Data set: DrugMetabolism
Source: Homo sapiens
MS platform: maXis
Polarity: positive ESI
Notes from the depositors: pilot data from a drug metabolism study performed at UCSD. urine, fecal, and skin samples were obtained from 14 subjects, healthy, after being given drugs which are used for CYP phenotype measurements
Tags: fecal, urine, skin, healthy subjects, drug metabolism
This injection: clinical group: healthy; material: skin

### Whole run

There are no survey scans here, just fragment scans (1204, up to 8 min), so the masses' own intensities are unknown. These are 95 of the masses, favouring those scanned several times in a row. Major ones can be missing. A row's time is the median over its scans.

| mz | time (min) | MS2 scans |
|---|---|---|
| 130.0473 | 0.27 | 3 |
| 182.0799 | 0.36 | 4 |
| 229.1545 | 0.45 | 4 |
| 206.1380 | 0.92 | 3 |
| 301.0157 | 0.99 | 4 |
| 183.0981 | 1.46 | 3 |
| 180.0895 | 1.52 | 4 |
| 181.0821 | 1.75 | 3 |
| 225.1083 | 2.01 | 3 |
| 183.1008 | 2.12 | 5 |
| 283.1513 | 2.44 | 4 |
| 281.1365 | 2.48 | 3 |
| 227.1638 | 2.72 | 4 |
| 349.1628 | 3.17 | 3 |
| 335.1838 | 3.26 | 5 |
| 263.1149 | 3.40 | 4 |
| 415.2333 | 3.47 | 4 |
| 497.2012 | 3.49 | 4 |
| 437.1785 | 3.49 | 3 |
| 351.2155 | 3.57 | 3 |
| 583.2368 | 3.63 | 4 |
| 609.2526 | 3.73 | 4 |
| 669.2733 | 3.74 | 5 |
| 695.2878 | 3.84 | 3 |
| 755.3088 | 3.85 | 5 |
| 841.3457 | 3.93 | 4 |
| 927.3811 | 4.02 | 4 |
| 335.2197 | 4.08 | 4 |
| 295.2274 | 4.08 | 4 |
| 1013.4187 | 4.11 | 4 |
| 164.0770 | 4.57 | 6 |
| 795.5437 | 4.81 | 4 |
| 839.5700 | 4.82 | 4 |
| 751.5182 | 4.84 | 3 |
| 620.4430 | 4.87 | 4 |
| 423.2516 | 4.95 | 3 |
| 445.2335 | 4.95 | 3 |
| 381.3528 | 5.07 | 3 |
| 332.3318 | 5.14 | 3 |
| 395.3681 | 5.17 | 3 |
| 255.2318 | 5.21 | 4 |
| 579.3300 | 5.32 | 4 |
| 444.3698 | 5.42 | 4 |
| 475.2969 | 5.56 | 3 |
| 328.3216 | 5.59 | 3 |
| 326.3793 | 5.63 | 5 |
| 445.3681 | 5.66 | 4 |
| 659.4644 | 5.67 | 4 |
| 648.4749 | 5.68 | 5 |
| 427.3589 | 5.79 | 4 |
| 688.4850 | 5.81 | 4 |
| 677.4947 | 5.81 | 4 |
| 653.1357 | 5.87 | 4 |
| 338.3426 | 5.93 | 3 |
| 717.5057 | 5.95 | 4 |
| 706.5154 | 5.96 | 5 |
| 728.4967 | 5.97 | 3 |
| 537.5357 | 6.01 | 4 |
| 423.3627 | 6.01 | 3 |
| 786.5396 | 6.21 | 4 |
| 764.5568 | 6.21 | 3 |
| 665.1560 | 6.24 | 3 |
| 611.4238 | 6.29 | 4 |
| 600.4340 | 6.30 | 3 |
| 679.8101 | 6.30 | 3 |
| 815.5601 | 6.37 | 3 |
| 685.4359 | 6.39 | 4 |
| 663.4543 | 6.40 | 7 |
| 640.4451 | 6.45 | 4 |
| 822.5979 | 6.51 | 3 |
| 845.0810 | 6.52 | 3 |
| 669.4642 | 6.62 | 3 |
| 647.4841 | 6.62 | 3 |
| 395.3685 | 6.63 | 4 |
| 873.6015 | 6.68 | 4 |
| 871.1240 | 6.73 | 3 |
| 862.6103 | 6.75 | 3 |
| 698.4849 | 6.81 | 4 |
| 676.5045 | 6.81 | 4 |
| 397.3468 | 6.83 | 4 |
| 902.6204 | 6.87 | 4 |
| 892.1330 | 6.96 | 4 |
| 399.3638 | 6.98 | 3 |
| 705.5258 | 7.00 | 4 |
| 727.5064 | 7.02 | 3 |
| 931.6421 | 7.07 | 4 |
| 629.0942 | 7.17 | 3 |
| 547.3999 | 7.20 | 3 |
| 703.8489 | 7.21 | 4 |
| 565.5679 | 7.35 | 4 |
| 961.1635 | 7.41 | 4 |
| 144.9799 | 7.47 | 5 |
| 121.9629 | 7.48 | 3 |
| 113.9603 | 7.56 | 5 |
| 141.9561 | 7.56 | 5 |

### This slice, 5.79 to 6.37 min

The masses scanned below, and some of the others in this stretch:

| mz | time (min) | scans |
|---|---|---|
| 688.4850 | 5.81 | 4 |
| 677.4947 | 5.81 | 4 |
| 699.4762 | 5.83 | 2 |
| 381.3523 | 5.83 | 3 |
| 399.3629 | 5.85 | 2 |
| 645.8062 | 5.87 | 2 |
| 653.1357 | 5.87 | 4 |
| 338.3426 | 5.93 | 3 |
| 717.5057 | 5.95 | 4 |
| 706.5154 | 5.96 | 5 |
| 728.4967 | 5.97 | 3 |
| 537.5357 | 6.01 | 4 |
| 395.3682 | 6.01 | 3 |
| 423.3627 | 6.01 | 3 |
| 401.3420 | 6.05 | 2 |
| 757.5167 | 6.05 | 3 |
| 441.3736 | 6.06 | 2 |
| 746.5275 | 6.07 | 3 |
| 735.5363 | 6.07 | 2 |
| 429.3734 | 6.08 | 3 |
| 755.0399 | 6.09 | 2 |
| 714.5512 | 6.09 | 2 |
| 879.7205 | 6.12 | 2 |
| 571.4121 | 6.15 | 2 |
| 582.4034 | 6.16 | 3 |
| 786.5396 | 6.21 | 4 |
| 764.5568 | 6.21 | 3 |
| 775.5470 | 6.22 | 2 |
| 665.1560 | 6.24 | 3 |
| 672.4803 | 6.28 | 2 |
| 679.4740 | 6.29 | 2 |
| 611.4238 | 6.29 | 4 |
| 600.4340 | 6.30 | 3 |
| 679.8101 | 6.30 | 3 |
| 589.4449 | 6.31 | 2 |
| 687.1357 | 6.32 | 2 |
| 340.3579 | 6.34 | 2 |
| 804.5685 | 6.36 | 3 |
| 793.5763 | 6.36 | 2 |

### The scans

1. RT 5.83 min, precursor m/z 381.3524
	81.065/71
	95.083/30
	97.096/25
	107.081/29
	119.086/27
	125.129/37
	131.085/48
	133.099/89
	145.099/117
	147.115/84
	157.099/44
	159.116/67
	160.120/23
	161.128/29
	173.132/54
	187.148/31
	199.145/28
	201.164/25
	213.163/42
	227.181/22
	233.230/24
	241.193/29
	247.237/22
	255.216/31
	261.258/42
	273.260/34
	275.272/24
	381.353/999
Tentative composition C28H45+. This scan alone may not settle the call. (p = 0.76).
Annotated peaks:
381.353 = C28H45+ precursor
275.272 = C20H35+
261.258 = C19H33+
241.193 = C18H25+
213.163 = C16H21+
201.164 = C15H21+
187.148 = C14H19+
173.132 = C13H17+
159.116 = C12H15+
157.099 = C12H13+
147.115 = C11H15+
145.099 = C11H13+
133.099 = C10H13+
131.085 = C10H11+
119.086 = C9H11+

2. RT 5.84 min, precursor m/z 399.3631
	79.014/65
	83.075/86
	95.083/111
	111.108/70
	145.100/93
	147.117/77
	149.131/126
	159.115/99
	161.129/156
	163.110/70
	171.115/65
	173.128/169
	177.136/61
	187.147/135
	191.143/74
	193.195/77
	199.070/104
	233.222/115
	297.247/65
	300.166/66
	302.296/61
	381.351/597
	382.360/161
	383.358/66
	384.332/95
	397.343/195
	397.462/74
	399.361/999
Tentative composition C28H47O+. (p = 0.84). Likely class: Steroids and steroid derivatives.
Chance of each structure for C28H46O [M+H]+:
Dihydrotachysterol, CC1CCC(O)CC1=CC=C1CCCC2(C)C1CCC2C(C)C=CC(C)C(C)C 0.25
fecosterol, C=C(CCC(C)C1CCC2C3=C(CCC21C)C1(C)CCC(O)CC1CC3)C(C)C 0.07
episterol, C=C(CCC(C)C1CCC2C3=CCC4CC(O)CCC4(C)C3CCC21C)C(C)C 0.06
ergosta-5,7-dien-3betabeta-ol, CC(C)C(C)CCC(C)C1CCC2C3=CC=C4CC(O)CCC4(C)C3CCC21C 0.06
19-methyl-9,10-seco-5,7,10(19)-cholestatrien-3-ol, CC=C1CCC(O)CC1=CC=C1CCCC2(C)C1CCC2C(C)CCCC(C)C 0.04
other 0.52
Annotated peaks:
399.361 = C28H47O+ precursor
381.351 = C28H45+
193.195 = C14H25+
191.143 = C13H19O+
187.147 = C14H19+
171.115 = C13H15+
163.110 = C11H15O+
159.115 = C12H15+
149.131 = C11H17+
147.117 = C11H15+
145.100 = C11H13+

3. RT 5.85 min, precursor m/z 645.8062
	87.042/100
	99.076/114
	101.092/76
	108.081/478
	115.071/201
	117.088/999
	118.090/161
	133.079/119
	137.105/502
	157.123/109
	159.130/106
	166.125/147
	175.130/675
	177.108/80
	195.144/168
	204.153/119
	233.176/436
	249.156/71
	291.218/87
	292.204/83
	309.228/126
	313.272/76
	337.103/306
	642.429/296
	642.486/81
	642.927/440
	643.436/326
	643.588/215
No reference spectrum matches. No formula scored well. Low-mass fragments fit 157.123 C9H17O2+, 108.081 C7H10N+, 87.042 C4H7O2+.

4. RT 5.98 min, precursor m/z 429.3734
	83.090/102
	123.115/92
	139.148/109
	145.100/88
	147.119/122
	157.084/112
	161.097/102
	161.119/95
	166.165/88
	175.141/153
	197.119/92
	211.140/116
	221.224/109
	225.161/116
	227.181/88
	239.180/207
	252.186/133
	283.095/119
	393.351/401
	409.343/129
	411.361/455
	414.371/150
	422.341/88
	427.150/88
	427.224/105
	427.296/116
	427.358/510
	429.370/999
Tentative composition C29H49O2+.

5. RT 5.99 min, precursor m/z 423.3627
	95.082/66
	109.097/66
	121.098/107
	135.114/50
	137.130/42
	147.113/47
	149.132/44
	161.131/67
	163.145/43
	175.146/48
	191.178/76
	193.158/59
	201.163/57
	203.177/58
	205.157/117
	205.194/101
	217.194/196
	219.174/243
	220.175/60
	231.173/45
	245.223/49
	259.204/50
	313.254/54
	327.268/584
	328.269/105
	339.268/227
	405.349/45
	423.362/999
Ion C30H47O+, likely [M+H]+ of C30H46O; structure open. (p = 0.84).
Annotated peaks:
423.362 = C30H47O+ precursor
405.349 = C30H45+
339.268 = C24H35O+
327.268 = C23H35O+
313.254 = C22H33O+
259.204 = C18H27O+
245.223 = C18H29+
231.173 = C16H23O+
219.174 = C15H23O+
217.194 = C16H25+
205.194 = C15H25+
205.157 = C14H21O+
203.177 = C15H23+
201.163 = C15H21+
193.158 = C13H21O+
191.178 = C14H23+
175.146 = C13H19+
161.131 = C12H17+
149.132 = C11H17+

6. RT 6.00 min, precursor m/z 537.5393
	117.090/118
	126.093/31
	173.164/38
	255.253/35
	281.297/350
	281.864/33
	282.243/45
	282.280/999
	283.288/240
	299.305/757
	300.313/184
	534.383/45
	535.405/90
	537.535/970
[M+H]+ of C34H68N2O2; a weak lead is N-[2-(hexadecanoylamino)ethyl]hexadecanamide, CCCCCCCCCCCCCCCC(=O)NCCNC(=O)CCCCCCCCCCCCCCC or something close to it. (p = 0.60). Likely class: Fatty Acyls. This scan alone may not settle the call.
Annotated peaks:
537.535 = C34H69N2O2+ precursor
299.305 = C18H39N2O+
282.280 = C18H36NO+
282.243 = C17H32NO2+
281.297 = C18H37N2+
117.090 = C6H13O2+

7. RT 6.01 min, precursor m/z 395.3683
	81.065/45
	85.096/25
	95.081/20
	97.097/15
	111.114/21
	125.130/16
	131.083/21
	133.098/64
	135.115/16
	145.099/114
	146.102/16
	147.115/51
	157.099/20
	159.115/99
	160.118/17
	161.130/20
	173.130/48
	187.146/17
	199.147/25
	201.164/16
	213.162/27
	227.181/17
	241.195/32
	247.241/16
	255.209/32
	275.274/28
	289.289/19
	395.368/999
Tentative composition C29H47+. (p = 0.88). Likely class: Steroids and steroid derivatives.
Chance of each structure:
Ikshusterol, CCC(CCC(C)C1CCC2C3C(O)C=C4CC(O)CCC4(C)C3CCC12C)C(C)C as [M+H-2H2O]+ 0.19
Stigmast-4-ene-3,6-diol, CCC(CCC(C)C1CCC2C3CC(O)C4=CC(O)CCC4(C)C3CCC12C)C(C)C as [M+H-2H2O]+ 0.04
CCC(CCC(C)C1CCC2C3C=CC4=CC=CCC4(C)C3CCC12C)C(C)C as [M+H]+ 0.04
other 0.73
Annotated peaks:
395.368 = C29H47+ precursor
289.289 = C21H37+
275.274 = C20H35+
255.209 = C19H27+
247.241 = C18H31+
241.195 = C18H25+
227.181 = C17H23+
213.162 = C16H21+
201.164 = C15H21+
199.147 = C15H19+
187.146 = C14H19+
173.130 = C13H17+
159.115 = C12H15+
157.099 = C12H13+
147.115 = C11H15+
135.115 = C10H15+

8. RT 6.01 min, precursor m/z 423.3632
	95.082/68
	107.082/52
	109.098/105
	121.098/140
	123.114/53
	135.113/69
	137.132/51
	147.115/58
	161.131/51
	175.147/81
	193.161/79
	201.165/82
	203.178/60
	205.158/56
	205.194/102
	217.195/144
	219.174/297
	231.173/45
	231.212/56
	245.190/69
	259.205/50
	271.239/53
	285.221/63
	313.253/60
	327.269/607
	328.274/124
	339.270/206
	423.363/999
Ion C30H47O+, likely [M+H]+ of C30H46O; structure open. (p = 0.84).
Annotated peaks:
423.363 = C30H47O+ precursor
339.270 = C24H35O+
327.269 = C23H35O+
313.253 = C22H33O+
285.221 = C20H29O+
271.239 = C20H31+
259.205 = C18H27O+
245.190 = C17H25O+
231.212 = C17H27+
231.173 = C16H23O+
219.174 = C15H23O+
217.195 = C16H25+
205.194 = C15H25+
205.158 = C14H21O+
203.178 = C15H23+
201.165 = C15H21+
175.147 = C13H19+
161.131 = C12H17+
147.115 = C11H15+
137.132 = C10H17+

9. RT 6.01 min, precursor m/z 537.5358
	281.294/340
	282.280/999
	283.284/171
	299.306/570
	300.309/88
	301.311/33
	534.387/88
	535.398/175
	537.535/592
[M+H]+ of C34H68N2O2; a weak lead is N-[2-(hexadecanoylamino)ethyl]hexadecanamide, CCCCCCCCCCCCCCCC(=O)NCCNC(=O)CCCCCCCCCCCCCCC or something close to it. (p = 0.65). Likely class: Fatty Acyls.
Annotated peaks:
537.535 = C34H69N2O2+ precursor
299.306 = C18H39N2O+
282.280 = C18H36NO+
281.294 = C18H37N2+

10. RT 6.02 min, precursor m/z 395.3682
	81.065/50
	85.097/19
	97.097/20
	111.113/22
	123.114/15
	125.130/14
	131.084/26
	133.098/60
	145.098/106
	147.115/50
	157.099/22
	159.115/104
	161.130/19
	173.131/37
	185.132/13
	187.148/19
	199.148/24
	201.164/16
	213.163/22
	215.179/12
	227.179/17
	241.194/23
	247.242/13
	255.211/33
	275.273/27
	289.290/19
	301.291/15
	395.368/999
Tentative composition C29H47+. (p = 0.88). Likely class: Steroids and steroid derivatives.
Chance of each structure:
Ikshusterol, CCC(CCC(C)C1CCC2C3C(O)C=C4CC(O)CCC4(C)C3CCC12C)C(C)C as [M+H-2H2O]+ 0.19
Stigmast-4-ene-3,6-diol, CCC(CCC(C)C1CCC2C3CC(O)C4=CC(O)CCC4(C)C3CCC12C)C(C)C as [M+H-2H2O]+ 0.04
CCC(CCC(C)C1CCC2C3C=CC4=CC=CCC4(C)C3CCC12C)C(C)C as [M+H]+ 0.04
other 0.73
Annotated peaks:
395.368 = C29H47+ precursor
301.291 = C22H37+
289.290 = C21H37+
275.273 = C20H35+
255.211 = C19H27+
247.242 = C18H31+
241.194 = C18H25+
227.179 = C17H23+
215.179 = C16H23+
213.163 = C16H21+
201.164 = C15H21+
199.148 = C15H19+
187.148 = C14H19+
185.132 = C14H17+
173.131 = C13H17+
159.115 = C12H15+
157.099 = C12H13+
147.115 = C11H15+
131.084 = C10H11+

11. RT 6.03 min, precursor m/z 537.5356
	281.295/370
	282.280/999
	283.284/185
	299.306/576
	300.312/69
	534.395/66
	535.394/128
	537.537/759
[M+H]+ of C34H68N2O2; a weak lead is N-[2-(hexadecanoylamino)ethyl]hexadecanamide, CCCCCCCCCCCCCCCC(=O)NCCNC(=O)CCCCCCCCCCCCCCC or something close to it. (p = 0.66). Likely class: Fatty Acyls.
Annotated peaks:
537.537 = C34H69N2O2+ precursor
299.306 = C18H39N2O+
282.280 = C18H36NO+
281.295 = C18H37N2+

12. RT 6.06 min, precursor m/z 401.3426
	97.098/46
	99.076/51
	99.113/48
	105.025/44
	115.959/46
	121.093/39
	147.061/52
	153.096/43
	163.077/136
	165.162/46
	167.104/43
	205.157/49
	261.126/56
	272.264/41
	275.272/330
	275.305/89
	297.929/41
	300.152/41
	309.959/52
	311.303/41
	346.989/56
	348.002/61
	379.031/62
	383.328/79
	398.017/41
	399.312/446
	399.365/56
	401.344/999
Tentative composition C27H45O2+.

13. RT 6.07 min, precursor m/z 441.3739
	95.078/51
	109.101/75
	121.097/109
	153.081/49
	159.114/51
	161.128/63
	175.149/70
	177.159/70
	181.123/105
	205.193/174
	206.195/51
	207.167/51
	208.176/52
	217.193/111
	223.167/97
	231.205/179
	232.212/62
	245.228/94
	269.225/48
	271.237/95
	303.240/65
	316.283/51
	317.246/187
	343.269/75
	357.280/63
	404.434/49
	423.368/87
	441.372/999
Tentative composition C30H49O2+.

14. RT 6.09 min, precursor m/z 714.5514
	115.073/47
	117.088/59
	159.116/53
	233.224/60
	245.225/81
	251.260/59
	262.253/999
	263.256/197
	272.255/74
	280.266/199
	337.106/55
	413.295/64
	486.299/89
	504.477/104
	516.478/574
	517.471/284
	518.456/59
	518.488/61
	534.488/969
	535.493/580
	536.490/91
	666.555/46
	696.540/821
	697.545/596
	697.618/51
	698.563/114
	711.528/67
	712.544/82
A weak lead: HexCer 34:2;O3, C40H75NO9, [M+H]+. (p = 0.59).
Annotated peaks:
696.540 = C40H74NO8+
534.488 = C34H64NO3+
518.488 = C34H64NO2+
518.456 = C33H60NO3+
517.471 = C38H61+
516.478 = C34H62NO2+
504.477 = C33H62NO2+
486.299 = C25H44NO8+
272.255 = C16H34NO2+
262.253 = C18H32N+
245.225 = C18H29+
233.224 = C17H29+
159.116 = C12H15+
115.073 = C6H11O2+

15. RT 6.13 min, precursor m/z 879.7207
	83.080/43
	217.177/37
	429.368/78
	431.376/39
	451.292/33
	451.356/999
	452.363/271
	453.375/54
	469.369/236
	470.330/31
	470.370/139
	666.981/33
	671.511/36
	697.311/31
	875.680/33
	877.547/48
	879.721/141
Tentative composition C58H96NaO4+. (p = 0.88). Likely class: Steroids and steroid derivatives.
Annotated peaks:
879.721 = C58H96NaO4+ precursor
469.369 = C31H49O3+
453.375 = C31H49O2+

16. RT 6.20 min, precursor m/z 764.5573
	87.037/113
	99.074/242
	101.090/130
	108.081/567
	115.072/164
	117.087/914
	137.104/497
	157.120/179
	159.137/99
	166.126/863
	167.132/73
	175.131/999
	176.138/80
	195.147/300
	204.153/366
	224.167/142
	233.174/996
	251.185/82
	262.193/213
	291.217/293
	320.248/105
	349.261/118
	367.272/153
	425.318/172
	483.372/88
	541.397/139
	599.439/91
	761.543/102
A weak lead: HexCer 36:2;O3, C42H79NO9, [M+Na]+. Another ion of the same compound would help confirm this. (p = 0.60).
Annotated peaks:
425.318 = C23H46NaO5+
291.217 = C15H31O5+
251.185 = C12H27O5+
233.174 = C12H25O4+
175.131 = C9H19O3+
159.137 = C9H19O2+
157.120 = C9H17O2+
108.081 = C7H10N+

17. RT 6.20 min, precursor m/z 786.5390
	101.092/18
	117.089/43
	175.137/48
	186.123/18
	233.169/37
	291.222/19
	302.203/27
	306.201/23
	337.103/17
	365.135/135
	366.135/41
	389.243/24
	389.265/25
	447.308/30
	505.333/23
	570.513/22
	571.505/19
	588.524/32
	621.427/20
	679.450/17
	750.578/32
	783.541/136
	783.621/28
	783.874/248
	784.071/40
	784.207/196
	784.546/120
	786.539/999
Elutes with scan 16, and the two masses fit one molecule, C42H79NO9, as [M+Na]+ there and [M+2Na-H]+ here. Without that clue: Tentative composition C46H77NO7P+. Another ion of the same compound would help confirm this.

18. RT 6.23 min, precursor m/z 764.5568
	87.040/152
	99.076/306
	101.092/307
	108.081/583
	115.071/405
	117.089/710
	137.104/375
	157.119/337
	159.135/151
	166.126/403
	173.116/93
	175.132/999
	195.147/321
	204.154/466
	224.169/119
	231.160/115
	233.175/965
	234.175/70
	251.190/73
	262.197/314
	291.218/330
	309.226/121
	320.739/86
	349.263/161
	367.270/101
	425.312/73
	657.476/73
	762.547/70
Tentative composition C42H79NNaO9+. Another ion of the same compound would help confirm this. Much of the strong signal is not assigned to this ion.

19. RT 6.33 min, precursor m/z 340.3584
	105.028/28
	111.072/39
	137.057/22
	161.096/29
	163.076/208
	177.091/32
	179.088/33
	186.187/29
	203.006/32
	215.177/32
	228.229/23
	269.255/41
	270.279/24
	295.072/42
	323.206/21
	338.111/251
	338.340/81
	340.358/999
Tentative composition C22H46NO+. This scan alone may not settle the call.

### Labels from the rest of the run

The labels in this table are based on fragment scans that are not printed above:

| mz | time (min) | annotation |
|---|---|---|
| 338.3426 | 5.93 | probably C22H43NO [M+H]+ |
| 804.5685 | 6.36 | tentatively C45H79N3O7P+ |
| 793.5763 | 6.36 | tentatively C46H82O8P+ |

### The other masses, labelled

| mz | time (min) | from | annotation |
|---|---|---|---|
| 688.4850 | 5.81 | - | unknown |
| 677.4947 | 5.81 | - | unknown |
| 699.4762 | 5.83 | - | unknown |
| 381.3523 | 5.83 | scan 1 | tentatively C28H45+ |
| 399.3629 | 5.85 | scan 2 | tentatively C28H47O+ |
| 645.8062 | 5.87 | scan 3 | unknown |
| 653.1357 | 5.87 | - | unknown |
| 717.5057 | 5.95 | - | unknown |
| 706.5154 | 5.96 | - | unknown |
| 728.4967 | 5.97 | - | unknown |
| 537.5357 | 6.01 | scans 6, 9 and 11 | tentatively N-[2-(hexadecanoylamino)ethyl]hexadecanamide or an isomer, C34H68N2O2 [M+H]+, usually a lab contaminant |
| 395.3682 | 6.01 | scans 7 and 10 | tentatively C29H47+ |
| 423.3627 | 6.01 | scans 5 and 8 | probably C30H46O [M+H]+ |
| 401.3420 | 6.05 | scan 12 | tentatively C27H45O2+ |
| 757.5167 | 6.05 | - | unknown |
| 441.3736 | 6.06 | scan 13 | tentatively C30H49O2+ |
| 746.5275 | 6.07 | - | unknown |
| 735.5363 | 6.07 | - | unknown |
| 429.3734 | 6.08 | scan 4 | tentatively C29H49O2+ |
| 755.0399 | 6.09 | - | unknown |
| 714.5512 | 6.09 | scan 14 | tentatively HexCer 34:2;O3, C40H75NO9 [M+H]+ |
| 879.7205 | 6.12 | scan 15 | tentatively C58H96NaO4+ |
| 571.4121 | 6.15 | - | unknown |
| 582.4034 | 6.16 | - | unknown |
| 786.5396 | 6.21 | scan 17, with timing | tentatively C46H77NO7P+, though it may just be [M+2Na-H]+ of the molecule that gives 764.5568 (tentatively HexCer 36:2;O3) |
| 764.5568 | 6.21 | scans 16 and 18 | tentatively HexCer 36:2;O3, C42H79NO9 [M+Na]+ |
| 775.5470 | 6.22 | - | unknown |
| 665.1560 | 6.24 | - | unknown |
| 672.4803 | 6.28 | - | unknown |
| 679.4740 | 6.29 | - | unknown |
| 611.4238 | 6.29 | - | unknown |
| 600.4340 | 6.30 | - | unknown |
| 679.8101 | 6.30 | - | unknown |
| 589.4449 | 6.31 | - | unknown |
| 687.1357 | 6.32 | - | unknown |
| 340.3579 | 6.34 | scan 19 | tentatively C22H46NO+ |